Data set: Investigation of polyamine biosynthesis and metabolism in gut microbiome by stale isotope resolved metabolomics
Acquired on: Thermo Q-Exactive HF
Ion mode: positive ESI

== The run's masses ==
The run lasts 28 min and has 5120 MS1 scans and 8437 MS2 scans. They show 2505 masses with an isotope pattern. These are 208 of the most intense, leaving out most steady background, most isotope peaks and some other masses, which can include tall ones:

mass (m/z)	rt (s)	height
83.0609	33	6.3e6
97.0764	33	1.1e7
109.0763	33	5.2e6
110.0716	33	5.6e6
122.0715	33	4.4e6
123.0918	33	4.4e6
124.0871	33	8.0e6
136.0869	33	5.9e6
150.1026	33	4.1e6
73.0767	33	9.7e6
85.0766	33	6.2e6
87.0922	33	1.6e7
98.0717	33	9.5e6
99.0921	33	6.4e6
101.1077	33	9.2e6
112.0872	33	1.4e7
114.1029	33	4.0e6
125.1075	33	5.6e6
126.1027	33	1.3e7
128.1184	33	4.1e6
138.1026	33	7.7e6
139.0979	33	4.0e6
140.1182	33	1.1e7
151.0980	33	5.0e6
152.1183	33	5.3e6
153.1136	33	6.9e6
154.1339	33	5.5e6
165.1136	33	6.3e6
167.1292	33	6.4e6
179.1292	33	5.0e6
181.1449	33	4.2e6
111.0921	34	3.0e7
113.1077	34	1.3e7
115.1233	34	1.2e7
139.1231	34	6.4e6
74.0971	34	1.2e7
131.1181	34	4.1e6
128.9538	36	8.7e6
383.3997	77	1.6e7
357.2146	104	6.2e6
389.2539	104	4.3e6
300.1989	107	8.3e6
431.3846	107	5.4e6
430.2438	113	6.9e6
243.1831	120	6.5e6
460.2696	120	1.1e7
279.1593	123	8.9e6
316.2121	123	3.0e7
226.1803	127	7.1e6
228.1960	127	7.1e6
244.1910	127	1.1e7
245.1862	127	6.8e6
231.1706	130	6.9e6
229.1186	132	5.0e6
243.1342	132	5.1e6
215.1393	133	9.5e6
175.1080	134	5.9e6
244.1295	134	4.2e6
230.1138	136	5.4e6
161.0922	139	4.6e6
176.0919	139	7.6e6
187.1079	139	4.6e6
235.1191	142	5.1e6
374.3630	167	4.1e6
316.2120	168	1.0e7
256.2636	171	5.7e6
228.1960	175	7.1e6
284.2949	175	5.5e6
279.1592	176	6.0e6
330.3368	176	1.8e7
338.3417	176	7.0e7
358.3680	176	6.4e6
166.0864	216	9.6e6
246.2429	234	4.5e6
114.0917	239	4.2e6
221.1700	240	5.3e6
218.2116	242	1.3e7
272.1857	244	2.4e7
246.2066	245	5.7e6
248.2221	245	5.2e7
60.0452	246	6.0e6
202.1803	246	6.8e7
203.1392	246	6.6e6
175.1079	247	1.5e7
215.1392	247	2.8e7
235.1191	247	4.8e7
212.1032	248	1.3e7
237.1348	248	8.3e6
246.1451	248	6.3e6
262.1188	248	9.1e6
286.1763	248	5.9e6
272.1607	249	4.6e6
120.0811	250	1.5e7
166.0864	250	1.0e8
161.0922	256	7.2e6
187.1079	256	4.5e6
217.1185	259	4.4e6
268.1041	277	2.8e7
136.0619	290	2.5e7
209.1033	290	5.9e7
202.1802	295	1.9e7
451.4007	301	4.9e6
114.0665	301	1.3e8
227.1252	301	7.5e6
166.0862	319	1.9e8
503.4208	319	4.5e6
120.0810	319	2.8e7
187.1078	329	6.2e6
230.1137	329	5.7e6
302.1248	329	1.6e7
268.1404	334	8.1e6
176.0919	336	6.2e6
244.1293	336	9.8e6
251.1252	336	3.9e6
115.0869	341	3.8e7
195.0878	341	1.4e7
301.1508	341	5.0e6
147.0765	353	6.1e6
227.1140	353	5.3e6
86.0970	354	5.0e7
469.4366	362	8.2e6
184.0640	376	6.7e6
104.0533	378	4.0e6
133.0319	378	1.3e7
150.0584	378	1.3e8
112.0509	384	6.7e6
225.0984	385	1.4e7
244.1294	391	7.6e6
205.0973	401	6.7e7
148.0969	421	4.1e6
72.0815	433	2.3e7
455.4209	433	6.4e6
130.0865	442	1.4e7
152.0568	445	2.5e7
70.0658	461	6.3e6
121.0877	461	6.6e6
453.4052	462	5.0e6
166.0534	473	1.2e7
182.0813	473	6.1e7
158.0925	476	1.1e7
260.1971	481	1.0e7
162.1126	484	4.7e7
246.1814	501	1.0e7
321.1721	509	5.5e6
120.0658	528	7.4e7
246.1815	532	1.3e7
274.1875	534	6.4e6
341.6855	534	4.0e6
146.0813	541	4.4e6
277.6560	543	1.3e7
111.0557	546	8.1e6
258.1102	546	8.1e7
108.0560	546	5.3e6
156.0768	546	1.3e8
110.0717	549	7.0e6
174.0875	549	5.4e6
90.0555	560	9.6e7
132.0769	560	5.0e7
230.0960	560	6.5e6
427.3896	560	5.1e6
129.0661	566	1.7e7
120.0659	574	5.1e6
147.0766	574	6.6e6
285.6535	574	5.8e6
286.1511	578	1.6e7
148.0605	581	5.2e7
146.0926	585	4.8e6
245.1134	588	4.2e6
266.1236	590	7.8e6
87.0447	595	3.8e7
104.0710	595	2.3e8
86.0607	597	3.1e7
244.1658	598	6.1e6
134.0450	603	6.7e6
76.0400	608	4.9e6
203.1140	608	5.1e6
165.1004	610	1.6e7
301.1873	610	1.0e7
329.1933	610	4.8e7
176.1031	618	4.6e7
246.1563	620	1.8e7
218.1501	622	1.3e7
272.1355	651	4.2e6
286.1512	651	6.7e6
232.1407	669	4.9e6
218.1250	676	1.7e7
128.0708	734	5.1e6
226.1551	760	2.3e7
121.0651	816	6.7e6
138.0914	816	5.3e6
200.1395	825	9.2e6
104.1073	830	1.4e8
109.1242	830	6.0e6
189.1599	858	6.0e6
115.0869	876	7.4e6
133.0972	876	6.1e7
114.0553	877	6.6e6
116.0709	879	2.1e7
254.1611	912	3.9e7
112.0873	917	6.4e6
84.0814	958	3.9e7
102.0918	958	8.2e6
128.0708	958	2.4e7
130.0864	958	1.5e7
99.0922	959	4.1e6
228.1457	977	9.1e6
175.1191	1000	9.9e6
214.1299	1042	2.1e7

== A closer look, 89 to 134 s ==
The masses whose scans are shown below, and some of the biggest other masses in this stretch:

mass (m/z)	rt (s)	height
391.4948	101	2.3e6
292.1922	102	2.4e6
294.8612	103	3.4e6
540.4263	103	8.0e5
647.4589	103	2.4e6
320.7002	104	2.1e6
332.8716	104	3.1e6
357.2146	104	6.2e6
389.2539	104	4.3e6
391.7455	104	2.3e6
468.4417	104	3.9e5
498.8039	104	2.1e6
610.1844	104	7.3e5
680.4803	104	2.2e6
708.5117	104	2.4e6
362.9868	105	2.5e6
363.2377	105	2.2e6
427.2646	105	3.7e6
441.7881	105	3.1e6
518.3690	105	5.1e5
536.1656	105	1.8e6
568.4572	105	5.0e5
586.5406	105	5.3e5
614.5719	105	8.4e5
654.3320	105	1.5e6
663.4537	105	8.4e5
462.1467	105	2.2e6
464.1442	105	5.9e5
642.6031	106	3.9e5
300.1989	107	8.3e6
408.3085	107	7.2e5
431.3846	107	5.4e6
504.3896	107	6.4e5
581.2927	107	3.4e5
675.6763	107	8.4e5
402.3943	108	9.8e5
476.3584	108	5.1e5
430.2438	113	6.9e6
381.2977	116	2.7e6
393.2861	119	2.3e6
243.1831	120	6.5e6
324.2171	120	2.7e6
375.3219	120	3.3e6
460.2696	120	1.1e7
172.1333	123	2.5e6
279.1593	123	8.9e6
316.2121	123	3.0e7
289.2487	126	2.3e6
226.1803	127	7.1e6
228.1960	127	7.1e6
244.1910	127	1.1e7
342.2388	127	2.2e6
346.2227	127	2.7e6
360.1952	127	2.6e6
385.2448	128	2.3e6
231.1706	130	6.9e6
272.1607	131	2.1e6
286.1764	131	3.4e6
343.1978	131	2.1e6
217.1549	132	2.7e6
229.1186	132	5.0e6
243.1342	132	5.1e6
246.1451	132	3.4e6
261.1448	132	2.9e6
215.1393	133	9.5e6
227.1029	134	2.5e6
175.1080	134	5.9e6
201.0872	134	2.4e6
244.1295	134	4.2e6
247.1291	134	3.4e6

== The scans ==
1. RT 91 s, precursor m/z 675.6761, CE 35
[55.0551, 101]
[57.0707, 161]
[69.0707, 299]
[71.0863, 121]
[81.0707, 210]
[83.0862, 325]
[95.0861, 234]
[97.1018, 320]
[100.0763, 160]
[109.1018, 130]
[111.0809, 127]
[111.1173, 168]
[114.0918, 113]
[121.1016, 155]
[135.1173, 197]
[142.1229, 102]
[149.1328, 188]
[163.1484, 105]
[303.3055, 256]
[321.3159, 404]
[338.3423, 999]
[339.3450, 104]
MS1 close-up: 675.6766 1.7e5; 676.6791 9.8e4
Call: The ion is C44H87N2O2+.
Peak formulas, by exact mass:
- 55.0551 C4H7+
- 57.0707 C4H9+
- 69.0707 C5H9+
- 71.0863 C5H11+
- 81.0707 C6H9+
- 83.0862 C6H11+
- 95.0861 C7H11+
- 97.1018 C7H13+
- 100.0763 C5H10NO+
- 109.1018 C8H13+
- 111.0809 C7H11O+
- 111.1173 C8H15+
- 114.0918 C6H12NO+
- 121.1016 C9H13+
- 135.1173 C10H15+
- 142.1229 C8H16NO+
- 149.1328 C11H17+
- 163.1484 C12H19+
- 303.3055 C22H39+
- 321.3159 C22H41O+
- 338.3423 C22H44NO+

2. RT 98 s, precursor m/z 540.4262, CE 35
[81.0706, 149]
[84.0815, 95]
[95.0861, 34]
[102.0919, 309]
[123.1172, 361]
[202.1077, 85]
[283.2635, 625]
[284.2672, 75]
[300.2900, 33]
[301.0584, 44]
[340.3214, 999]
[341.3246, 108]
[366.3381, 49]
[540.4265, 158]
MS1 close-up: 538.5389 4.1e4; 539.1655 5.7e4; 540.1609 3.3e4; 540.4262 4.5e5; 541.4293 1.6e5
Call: The ion is C31H58NO6+.
Peak formulas, by exact mass:
- 81.0706 C6H9+
- 84.0815 C5H10N+
- 102.0919 C5H12NO+
- 123.1172 C9H15+
- 202.1077 C9H16NO4+
- 283.2635 C18H35O2+
- 340.3214 C21H42NO2+
- 366.3381 C23H44NO2+
- 540.4265 C31H58NO6+ (precursor)

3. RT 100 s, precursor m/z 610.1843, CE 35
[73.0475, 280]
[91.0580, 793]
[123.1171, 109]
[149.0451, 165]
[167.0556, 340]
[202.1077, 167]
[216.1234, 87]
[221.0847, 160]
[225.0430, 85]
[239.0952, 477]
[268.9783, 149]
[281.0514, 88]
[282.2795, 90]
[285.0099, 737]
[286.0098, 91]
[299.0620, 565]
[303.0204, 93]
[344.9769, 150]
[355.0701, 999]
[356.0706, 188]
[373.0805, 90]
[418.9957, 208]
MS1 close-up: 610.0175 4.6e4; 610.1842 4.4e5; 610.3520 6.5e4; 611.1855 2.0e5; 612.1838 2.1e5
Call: Reads as siloxane background ion.

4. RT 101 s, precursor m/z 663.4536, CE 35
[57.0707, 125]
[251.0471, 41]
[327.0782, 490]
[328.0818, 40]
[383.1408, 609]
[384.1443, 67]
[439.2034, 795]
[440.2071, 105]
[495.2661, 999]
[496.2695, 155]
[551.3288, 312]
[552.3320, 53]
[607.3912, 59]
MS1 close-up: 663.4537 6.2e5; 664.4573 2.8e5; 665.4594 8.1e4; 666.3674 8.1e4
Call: The ion is C42H64O4P+.

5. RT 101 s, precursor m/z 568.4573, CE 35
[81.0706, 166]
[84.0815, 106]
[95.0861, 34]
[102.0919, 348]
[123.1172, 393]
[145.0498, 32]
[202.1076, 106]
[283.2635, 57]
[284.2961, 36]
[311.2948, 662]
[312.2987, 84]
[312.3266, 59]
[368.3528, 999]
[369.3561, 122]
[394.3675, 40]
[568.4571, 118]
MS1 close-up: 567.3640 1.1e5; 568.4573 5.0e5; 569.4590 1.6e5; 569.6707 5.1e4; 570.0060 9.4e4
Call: The ion is C33H62NO6+. Class: Fatty Acyls.
Peak formulas, by exact mass:
- 81.0706 C6H9+
- 84.0815 C5H10N+
- 102.0919 C5H12NO+
- 123.1172 C9H15+
- 202.1076 C9H16NO4+
- 283.2635 C18H35O2+
- 311.2948 C20H39O2+
- 312.3266 C20H42NO+
- 368.3528 C23H46NO2+
- 568.4571 C33H62NO6+ (precursor)

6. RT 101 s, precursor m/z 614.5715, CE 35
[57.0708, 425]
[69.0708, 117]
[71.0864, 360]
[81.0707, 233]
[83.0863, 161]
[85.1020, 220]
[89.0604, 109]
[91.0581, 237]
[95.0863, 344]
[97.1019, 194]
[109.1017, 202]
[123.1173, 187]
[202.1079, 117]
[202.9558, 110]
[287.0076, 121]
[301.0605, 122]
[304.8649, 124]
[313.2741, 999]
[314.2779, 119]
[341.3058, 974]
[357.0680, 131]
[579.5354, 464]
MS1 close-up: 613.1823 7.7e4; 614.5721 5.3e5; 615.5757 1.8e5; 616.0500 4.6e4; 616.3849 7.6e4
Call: The ion is C37H76NO5+.
Peak formulas, by exact mass:
- 57.0708 C4H9+
- 69.0708 C5H9+
- 71.0864 C5H11+
- 81.0707 C6H9+
- 83.0863 C6H11+
- 85.1020 C6H13+
- 95.0863 C7H11+
- 97.1019 C7H13+
- 109.1017 C8H13+
- 123.1173 C9H15+
- 202.1079 C9H16NO4+
- 313.2741 C19H37O3+
- 341.3058 C21H41O3+
- 579.5354 C37H71O4+ (H2O + NH3 lost)

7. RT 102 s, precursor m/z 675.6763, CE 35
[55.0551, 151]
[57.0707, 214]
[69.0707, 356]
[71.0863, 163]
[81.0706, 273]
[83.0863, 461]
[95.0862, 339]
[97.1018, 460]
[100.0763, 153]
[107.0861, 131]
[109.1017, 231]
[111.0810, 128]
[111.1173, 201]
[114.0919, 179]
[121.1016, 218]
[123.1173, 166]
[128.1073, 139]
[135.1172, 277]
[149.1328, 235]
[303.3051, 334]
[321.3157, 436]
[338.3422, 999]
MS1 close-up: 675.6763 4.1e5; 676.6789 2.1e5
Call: The ion is C44H87N2O2+.
Peak formulas, by exact mass:
- 55.0551 C4H7+
- 57.0707 C4H9+
- 69.0707 C5H9+
- 71.0863 C5H11+
- 81.0706 C6H9+
- 83.0863 C6H11+
- 95.0862 C7H11+
- 97.1018 C7H13+
- 100.0763 C5H10NO+
- 107.0861 C8H11+
- 109.1017 C8H13+
- 111.0810 C7H11O+
- 111.1173 C8H15+
- 114.0919 C6H12NO+
- 121.1016 C9H13+
- 123.1173 C9H15+
- 128.1073 C7H14NO+
- 135.1172 C10H15+
- 149.1328 C11H17+
- 303.3051 C22H39+
- 321.3157 C22H41O+
- 338.3422 C22H44NO+

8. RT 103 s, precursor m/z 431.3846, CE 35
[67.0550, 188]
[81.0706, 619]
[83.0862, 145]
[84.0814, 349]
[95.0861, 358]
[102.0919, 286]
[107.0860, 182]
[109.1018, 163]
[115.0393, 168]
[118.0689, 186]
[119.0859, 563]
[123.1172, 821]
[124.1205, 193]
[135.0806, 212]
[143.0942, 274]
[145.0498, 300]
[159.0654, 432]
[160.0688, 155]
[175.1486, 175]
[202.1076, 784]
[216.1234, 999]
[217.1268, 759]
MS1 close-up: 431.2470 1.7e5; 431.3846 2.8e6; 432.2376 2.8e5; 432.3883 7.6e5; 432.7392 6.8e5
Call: Formula candidates: C24H51N2O4+ 0.77. Assuming C24H51N2O4+: assigned ions: 216.1234 C10H18NO4+, 202.1076 C9H16NO4+, 175.1486 C13H19+, 159.0654 C7H11O4+, 145.0498 C6H9O4+, 135.0806 C9H11O+, 123.1172 C9H15+, 119.0859 C9H11+, 115.0393 C5H7O3+, 109.1018 C8H13+, 107.0860 C8H11+, 102.0919 C5H12NO+, 95.0861 C7H11+, 84.0814 C5H10N+, 83.0862 C6H11+, 81.0706 C6H9+, 67.0550 C5H7+. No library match.

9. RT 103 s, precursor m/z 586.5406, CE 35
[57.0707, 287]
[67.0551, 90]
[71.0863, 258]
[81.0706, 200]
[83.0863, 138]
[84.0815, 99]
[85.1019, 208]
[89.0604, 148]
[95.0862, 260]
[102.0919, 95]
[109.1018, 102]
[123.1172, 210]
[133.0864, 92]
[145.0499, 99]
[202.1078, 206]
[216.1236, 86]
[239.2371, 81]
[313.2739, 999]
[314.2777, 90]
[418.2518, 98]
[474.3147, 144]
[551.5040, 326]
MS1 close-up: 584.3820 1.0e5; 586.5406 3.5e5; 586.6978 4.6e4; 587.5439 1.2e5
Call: The ion is C35H72NO5+. Class: Glycerolipids.
Peak formulas, by exact mass:
- 57.0707 C4H9+
- 67.0551 C5H7+
- 71.0863 C5H11+
- 81.0706 C6H9+
- 83.0863 C6H11+
- 85.1019 C6H13+
- 95.0862 C7H11+
- 109.1018 C8H13+
- 123.1172 C9H15+
- 145.0499 C6H9O4+
- 202.1078 C9H16NO4+
- 216.1236 C10H18NO4+
- 239.2371 C16H31O+
- 313.2739 C19H37O3+
- 551.5040 C35H67O4+ (H2O + NH3 lost)

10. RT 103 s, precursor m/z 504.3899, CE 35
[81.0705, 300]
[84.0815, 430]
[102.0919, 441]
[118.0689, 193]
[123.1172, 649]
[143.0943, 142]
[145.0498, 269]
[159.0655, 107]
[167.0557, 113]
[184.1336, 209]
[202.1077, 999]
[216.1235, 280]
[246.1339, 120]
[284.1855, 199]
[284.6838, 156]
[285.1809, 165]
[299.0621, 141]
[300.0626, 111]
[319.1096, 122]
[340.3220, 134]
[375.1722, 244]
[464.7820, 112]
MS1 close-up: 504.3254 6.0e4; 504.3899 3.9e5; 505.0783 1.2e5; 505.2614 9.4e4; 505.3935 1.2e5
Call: Ion formula probably C27H54NO7+.
Peak formulas, by exact mass:
- 81.0705 C6H9+
- 84.0815 C5H10N+
- 102.0919 C5H12NO+
- 123.1172 C9H15+
- 145.0498 C6H9O4+
- 159.0655 C7H11O4+
- 167.0557 C5H11O6+
- 184.1336 C10H18NO2+
- 202.1077 C9H16NO4+
- 216.1235 C10H18NO4+
- 246.1339 C11H20NO5+
- 340.3220 C21H42NO2+

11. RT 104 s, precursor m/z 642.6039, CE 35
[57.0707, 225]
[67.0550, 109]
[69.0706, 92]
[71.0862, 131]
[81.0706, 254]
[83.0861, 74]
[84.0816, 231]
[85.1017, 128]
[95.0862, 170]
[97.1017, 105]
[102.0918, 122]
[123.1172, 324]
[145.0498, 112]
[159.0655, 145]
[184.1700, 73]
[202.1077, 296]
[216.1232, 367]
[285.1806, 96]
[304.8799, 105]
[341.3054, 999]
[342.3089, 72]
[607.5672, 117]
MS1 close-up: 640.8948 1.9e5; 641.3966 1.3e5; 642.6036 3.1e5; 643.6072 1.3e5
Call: The ion is C39H80NO5+.
Peak formulas, by exact mass:
- 57.0707 C4H9+
- 67.0550 C5H7+
- 69.0706 C5H9+
- 71.0862 C5H11+
- 81.0706 C6H9+
- 83.0861 C6H11+
- 85.1017 C6H13+
- 95.0862 C7H11+
- 97.1017 C7H13+
- 123.1172 C9H15+
- 145.0498 C6H9O4+
- 159.0655 C7H11O4+
- 184.1700 C11H22NO+
- 202.1077 C9H16NO4+
- 216.1232 C10H18NO4+
- 341.3054 C21H41O3+
- 607.5672 C39H75O4+ (H2O + NH3 lost)

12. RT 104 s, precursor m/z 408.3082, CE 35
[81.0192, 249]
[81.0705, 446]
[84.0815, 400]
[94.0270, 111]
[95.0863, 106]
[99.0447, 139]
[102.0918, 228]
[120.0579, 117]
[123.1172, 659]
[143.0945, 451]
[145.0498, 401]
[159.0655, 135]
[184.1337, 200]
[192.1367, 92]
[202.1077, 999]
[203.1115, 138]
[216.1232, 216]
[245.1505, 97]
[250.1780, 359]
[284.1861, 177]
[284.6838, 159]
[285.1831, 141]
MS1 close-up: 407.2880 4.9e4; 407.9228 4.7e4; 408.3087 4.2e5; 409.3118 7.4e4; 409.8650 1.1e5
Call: Low-mass fragments fit 123.1172 C9H15+, 102.0918 C5H12NO+, 99.0447 C5H7O2+, 95.0863 C7H11+, 84.0815 C5H10N+, 81.0705 C6H9+. Formula candidates: C22H43NNaO4+ 0.43. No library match.

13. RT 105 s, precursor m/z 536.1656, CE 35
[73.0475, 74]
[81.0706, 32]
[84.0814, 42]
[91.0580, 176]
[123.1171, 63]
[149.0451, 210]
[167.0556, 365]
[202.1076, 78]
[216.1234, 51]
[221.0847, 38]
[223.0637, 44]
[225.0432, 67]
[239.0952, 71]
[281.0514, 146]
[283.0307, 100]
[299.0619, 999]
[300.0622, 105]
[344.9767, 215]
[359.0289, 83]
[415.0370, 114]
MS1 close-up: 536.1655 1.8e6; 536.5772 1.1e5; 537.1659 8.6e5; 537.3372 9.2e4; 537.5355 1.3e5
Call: Low-mass fragments fit 149.0451 C5H9O5+, 123.1171 C9H15+. No formula scored well. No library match.

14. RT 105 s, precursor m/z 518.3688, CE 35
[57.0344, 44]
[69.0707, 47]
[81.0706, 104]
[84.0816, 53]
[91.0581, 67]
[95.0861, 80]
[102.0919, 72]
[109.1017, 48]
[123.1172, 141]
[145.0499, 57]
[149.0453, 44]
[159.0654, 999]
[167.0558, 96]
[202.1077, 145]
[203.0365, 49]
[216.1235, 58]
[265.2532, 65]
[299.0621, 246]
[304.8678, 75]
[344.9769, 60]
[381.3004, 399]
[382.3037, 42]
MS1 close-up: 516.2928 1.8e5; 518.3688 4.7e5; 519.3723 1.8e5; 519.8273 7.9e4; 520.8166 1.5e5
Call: Tentatively 2,3-diacetyloxypropyl 9-acetyloxyoctadecanoate, CCCCCCCCCC(CCCCCCCC(=O)OCC(COC(C)=O)OC(C)=O)OC(C)=O or a related isomer (C27H48O8, [M+NH4]+).
Peak formulas, by exact mass:
- 57.0344 C3H5O+
- 69.0707 C5H9+
- 81.0706 C6H9+
- 95.0861 C7H11+
- 109.1017 C8H13+
- 123.1172 C9H15+
- 145.0499 C6H9O4+
- 149.0453 C5H9O5+
- 159.0654 C7H11O4+
- 167.0558 C5H11O6+
- 202.1077 C9H16NO4+
- 216.1235 C10H18NO4+
- 265.2532 C18H33O+
- 381.3004 C23H41O4+

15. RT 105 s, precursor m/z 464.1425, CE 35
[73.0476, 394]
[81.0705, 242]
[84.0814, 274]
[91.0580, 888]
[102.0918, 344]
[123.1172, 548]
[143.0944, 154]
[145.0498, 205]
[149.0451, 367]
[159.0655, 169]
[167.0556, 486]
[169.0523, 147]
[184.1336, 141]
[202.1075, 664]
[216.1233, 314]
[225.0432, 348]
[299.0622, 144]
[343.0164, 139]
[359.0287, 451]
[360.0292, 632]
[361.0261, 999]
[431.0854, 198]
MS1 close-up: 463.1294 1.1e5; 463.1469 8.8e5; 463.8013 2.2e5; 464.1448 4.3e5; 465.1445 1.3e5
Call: Low-mass fragments fit 149.0451 C5H9O5+, 123.1172 C9H15+, 102.0918 C5H12NO+, 84.0814 C5H10N+, 81.0705 C6H9+. No formula scored well. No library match.

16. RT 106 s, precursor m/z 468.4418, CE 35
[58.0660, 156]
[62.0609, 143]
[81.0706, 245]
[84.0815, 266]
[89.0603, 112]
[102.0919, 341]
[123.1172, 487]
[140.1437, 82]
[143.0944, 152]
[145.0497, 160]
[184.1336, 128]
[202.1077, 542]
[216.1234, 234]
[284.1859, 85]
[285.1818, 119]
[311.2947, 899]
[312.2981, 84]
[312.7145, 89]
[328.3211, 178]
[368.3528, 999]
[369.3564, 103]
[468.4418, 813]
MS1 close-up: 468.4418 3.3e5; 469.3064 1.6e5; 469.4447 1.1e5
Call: Likely formula C29H57NO3 ([M+H]+, ion C29H58NO3+).
Structure candidates for C29H57NO3 [M+H]+, most likely first:
- CCCCCCCCCCCCCCCCCC(=O)OCCN1C(C)(C)CC(O)CC1(C)C (20%)
- not listed (80%)
Peak formulas, by exact mass:
- 58.0660 C3H8N+
- 62.0609 C2H8NO+
- 81.0706 C6H9+
- 84.0815 C5H10N+
- 102.0919 C5H12NO+
- 123.1172 C9H15+
- 140.1437 C9H18N+
- 184.1336 C10H18NO2+
- 311.2947 C20H39O2+
- 368.3528 C23H46NO2+
- 468.4418 C29H58NO3+ (precursor)

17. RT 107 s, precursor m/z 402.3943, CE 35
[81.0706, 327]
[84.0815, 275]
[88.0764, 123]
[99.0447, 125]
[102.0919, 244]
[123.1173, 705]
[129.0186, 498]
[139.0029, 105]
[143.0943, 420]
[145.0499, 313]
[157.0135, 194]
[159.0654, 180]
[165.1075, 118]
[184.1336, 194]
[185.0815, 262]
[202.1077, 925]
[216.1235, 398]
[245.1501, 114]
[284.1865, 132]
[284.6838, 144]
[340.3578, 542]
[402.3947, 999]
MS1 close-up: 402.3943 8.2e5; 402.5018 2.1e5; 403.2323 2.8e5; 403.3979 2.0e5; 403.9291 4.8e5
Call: Likely formula C24H51NO3 ([M+H]+, ion C24H52NO3+).

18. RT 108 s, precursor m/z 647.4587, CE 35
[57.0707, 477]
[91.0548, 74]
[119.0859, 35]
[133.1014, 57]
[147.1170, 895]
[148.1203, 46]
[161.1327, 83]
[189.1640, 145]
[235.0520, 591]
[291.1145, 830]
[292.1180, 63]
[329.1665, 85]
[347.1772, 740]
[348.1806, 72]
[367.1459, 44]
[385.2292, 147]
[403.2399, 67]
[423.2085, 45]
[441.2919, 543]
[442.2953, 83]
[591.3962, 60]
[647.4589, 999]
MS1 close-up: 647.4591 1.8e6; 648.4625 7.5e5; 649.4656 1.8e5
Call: Likely formula C42H63O3P ([M+H]+, ion C42H64O3P+).

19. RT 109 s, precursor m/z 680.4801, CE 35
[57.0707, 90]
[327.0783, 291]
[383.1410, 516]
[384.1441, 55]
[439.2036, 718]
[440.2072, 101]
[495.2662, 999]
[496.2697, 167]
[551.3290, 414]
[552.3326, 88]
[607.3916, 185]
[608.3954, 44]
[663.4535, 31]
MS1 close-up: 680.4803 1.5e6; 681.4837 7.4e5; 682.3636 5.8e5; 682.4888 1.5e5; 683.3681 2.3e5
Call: [M+NH4]+ of C42H63O4P, probably Tris(2,4-di-tert-butylphenyl)phosphate, CC(C)(C)c1ccc(OP(=O)(Oc2ccc(C(C)(C)C)cc2C(C)(C)C)Oc2ccc(C(C)(C)C)cc2C(C)(C)C)c(C(C)(C)C)c1.
Structure candidates for C42H63O4P [M+NH4]+, most likely first:
- Tris(2,4-di-tert-butylphenyl)phosphate, CC(C)(C)c1ccc(OP(=O)(Oc2ccc(C(C)(C)C)cc2C(C)(C)C)Oc2ccc(C(C)(C)C)cc2C(C)(C)C)c(C(C)(C)C)c1 (85%)
- not listed (15%)
Peak formulas, by exact mass:
- 57.0707 C4H9+ (*C(C)(C)C)
- 327.0783 C18H16O4P+
- 383.1410 C22H24O4P+
- 439.2036 C26H32O4P+
- 495.2662 C30H40O4P+
- 551.3290 C34H48O4P+
- 607.3916 C38H56O4P+ (C4H11N lost)

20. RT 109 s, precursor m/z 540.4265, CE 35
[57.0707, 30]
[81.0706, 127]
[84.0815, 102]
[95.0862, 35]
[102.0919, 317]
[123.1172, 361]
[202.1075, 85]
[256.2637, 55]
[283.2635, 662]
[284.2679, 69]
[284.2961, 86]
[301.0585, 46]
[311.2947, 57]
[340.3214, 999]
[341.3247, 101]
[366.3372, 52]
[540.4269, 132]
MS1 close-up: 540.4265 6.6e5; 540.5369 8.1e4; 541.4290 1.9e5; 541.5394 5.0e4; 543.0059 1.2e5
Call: The ion is C31H58NO6+.
Peak formulas, by exact mass:
- 81.0706 C6H9+
- 84.0815 C5H10N+
- 102.0919 C5H12NO+
- 123.1172 C9H15+
- 202.1075 C9H16NO4+
- 256.2637 C16H34NO+
- 283.2635 C18H35O2+
- 284.2961 C18H38NO+
- 311.2947 C20H39O2+
- 340.3214 C21H42NO2+
- 366.3372 C23H44NO2+
- 540.4269 C31H58NO6+ (precursor)

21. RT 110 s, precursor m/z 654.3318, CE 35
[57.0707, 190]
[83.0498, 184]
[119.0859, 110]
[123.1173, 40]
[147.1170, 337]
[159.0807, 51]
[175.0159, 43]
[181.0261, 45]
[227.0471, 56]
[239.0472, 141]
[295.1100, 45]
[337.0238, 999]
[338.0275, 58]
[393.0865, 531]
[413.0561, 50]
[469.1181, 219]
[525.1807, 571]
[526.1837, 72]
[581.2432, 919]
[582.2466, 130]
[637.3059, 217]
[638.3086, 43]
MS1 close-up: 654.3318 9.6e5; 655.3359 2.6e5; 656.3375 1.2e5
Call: Ion formula probably C33H54NO8P2+.
Peak formulas, by exact mass:
- 57.0707 C4H9+
- 83.0498 C5H7O+
- 119.0859 C9H11+
- 123.1173 C9H15+
- 147.1170 C11H15+
- 159.0807 C11H11O+
- 175.0159 C6H8O4P+
- 181.0261 C5H10O5P+
- 227.0471 C10H12O4P+
- 239.0472 C11H12O4P+
- 295.1100 C15H20O4P+
- 413.0561 C17H19O8P2+
- 469.1181 C21H27O8P2+
- 525.1807 C25H35O8P2+
- 581.2432 C29H43O8P2+ (C4H11N lost)
- 637.3059 C33H51O8P2+ (NH3 lost)

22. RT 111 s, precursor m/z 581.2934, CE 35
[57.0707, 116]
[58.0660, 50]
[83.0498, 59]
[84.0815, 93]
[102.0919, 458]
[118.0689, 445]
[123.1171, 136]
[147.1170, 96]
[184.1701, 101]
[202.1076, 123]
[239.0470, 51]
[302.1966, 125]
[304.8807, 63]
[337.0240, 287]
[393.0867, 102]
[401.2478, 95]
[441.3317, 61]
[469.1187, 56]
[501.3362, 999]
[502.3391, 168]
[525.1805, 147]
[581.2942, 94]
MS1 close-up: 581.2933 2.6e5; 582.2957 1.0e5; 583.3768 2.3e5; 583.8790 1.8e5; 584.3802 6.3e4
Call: Low-mass fragments fit 147.1170 C11H15+, 123.1171 C9H15+, 102.0919 C5H12NO+, 84.0815 C5H10N+, 83.0498 C5H7O+. Formula candidates: C26H49N2O8S2+ 0.10. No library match.

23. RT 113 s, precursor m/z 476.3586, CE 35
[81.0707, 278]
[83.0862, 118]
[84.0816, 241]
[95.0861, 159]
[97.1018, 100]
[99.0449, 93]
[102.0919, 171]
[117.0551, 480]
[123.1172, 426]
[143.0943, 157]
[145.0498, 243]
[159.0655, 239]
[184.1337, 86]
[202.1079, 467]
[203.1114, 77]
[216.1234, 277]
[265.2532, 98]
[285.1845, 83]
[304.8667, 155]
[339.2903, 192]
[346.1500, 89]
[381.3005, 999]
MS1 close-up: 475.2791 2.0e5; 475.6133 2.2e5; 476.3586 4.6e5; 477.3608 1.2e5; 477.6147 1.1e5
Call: The ion is C25H50NO7+.
Peak formulas, by exact mass:
- 81.0707 C6H9+
- 83.0862 C6H11+
- 95.0861 C7H11+
- 97.1018 C7H13+
- 99.0449 C5H7O2+
- 117.0551 C5H9O3+
- 123.1172 C9H15+
- 145.0498 C6H9O4+
- 159.0655 C7H11O4+
- 184.1337 C10H18NO2+
- 202.1079 C9H16NO4+
- 216.1234 C10H18NO4+
- 265.2532 C18H33O+
- 339.2903 C21H39O3+
- 381.3005 C23H41O4+

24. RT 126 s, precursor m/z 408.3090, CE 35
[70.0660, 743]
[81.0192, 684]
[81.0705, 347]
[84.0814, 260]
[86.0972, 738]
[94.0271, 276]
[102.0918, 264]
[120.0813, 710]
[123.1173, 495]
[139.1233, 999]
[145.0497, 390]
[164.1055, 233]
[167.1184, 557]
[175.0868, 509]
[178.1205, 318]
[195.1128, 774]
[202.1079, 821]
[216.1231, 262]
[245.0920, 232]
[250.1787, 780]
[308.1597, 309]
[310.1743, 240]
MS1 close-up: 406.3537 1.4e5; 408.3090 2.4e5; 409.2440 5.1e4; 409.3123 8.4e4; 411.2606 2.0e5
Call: Low-mass fragments fit 167.1184 C9H15N2O+, 139.1233 C8H15N2+, 123.1173 C9H15+, 120.0813 C8H10N+, 102.0918 C5H12NO+, 86.0972 C5H12N+, 84.0814 C5H10N+, 81.0705 C6H9+, 70.0660 C4H8N+. No formula scored well. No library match.

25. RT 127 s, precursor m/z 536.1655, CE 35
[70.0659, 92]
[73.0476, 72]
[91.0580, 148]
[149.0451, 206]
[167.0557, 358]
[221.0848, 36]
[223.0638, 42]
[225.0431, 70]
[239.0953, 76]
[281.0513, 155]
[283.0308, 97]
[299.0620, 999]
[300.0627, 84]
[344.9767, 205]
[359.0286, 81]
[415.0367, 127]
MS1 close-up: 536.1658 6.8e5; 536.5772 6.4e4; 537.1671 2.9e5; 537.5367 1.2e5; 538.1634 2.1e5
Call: Low-mass fragments fit 149.0451 C5H9O5+, 70.0659 C4H8N+. No formula scored well. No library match.

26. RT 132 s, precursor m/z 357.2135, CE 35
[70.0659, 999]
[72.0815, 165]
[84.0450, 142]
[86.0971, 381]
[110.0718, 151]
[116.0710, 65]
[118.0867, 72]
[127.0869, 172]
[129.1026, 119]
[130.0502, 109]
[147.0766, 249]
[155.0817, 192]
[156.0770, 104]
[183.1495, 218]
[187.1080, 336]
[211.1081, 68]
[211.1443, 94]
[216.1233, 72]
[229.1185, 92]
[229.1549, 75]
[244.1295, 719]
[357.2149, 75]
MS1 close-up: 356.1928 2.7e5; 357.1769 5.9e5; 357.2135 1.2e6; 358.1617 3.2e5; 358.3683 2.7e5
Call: Likely formula C16H28N4O5 ([M+H]+, ion C16H29N4O5+).
Peak formulas, by exact mass:
- 70.0659 C4H8N+
- 72.0815 C4H10N+
- 84.0450 C4H6NO+
- 86.0971 C5H12N+
- 110.0718 C5H8N3+
- 116.0710 C5H10NO2+
- 118.0867 C5H12NO2+
- 127.0869 C6H11N2O+
- 129.1026 C6H13N2O+
- 130.0502 C5H8NO3+
- 147.0766 C5H11N2O3+
- 155.0817 C7H11N2O2+
- 156.0770 C6H10N3O2+
- 183.1495 C10H19N2O+
- 187.1080 C8H15N2O3+
- 211.1081 C10H15N2O3+
- 211.1443 C11H19N2O2+
- 216.1233 C10H18NO4+
- 229.1185 C10H17N2O4+
- 229.1549 C11H21N2O3+
- 244.1295 C10H18N3O4+
- 357.2149 C16H29N4O5+ (precursor)

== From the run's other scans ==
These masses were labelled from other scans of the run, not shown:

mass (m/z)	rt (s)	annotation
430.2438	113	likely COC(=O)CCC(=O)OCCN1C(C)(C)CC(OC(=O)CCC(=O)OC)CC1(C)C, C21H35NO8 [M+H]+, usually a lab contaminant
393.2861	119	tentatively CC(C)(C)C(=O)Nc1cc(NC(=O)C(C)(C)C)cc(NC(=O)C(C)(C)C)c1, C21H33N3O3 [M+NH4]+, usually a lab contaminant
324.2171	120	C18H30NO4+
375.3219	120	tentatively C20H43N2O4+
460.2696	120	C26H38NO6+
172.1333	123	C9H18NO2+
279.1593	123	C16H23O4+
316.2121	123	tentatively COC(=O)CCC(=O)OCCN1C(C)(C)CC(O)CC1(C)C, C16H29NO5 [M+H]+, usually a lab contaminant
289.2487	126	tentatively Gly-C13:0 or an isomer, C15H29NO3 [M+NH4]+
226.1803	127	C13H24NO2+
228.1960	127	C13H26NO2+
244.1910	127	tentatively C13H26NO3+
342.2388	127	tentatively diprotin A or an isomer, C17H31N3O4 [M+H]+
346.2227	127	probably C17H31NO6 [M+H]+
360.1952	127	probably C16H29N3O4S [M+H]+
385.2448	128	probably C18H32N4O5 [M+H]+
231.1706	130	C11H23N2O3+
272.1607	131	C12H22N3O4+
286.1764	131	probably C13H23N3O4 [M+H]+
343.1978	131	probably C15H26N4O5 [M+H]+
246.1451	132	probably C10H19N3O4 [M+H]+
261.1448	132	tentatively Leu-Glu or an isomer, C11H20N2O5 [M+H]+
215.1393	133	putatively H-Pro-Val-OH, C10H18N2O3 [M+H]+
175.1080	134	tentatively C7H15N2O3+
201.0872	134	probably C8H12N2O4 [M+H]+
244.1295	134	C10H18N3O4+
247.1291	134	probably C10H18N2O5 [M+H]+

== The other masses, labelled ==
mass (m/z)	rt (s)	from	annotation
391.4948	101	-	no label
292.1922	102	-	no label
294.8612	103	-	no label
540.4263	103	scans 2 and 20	C31H58NO6+
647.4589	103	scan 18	probably C42H63O3P [M+H]+
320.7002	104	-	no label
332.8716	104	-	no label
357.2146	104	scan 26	probably C16H28N4O5 [M+H]+
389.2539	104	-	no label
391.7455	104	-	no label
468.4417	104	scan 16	probably C29H57NO3 [M+H]+
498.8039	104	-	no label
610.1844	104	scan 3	probably a siloxane background ion
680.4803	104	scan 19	likely Tris(2,4-di-tert-butylphenyl)phosphate, C42H63O4P [M+NH4]+, usually a lab contaminant
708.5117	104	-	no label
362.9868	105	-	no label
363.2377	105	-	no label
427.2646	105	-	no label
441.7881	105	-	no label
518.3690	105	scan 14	tentatively 2,3-diacetyloxypropyl 9-acetyloxyoctadecanoate or an isomer, C27H48O8 [M+NH4]+
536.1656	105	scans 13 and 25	no label
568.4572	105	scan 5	C33H62NO6+
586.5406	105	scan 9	C35H72NO5+
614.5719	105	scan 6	C37H76NO5+
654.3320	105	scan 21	tentatively C33H54NO8P2+
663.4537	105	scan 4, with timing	probably [M+H]+ of the molecule that gives 680.4803 (likely Tris(2,4-di-tert-butylphenyl)phosphate), usually a lab contaminant
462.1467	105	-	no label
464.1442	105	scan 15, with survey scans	probably an isotope peak of 462.1467
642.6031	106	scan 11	C39H80NO5+
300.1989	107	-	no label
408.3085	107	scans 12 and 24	no label
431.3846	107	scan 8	no label
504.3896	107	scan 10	tentatively C27H54NO7+
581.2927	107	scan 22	no label
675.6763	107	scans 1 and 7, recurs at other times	C44H87N2O2+ (perhaps background, or a peak's tail)
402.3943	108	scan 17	probably C24H51NO3 [M+H]+
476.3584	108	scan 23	C25H50NO7+
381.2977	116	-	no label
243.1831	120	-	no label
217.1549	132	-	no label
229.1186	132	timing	probably [M+H-H2O]+ of the molecule that gives 247.1291 (C10H18N2O5)
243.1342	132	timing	probably [M+H-H2O]+ of the molecule that gives 261.1448 (tentatively Leu-Glu or an isomer)
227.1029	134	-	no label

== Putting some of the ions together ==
- At 104 s, 2 masses probably come from one molecule, likely Tris(2,4-di-tert-butylphenyl)phosphate (C42H63O4P), usually a lab contaminant: 680.4803 [M+NH4]+ and 663.4537 [M+H]+.
- At 132 s, 2 masses probably come from one molecule, tentatively Leu-Glu or an isomer (C11H20N2O5): 261.1448 [M+H]+ and 243.1342 [M+H-H2O]+.
- At 134 s, 2 masses probably come from one molecule, C10H18N2O5: 247.1291 [M+H]+ and 229.1186 [M+H-H2O]+.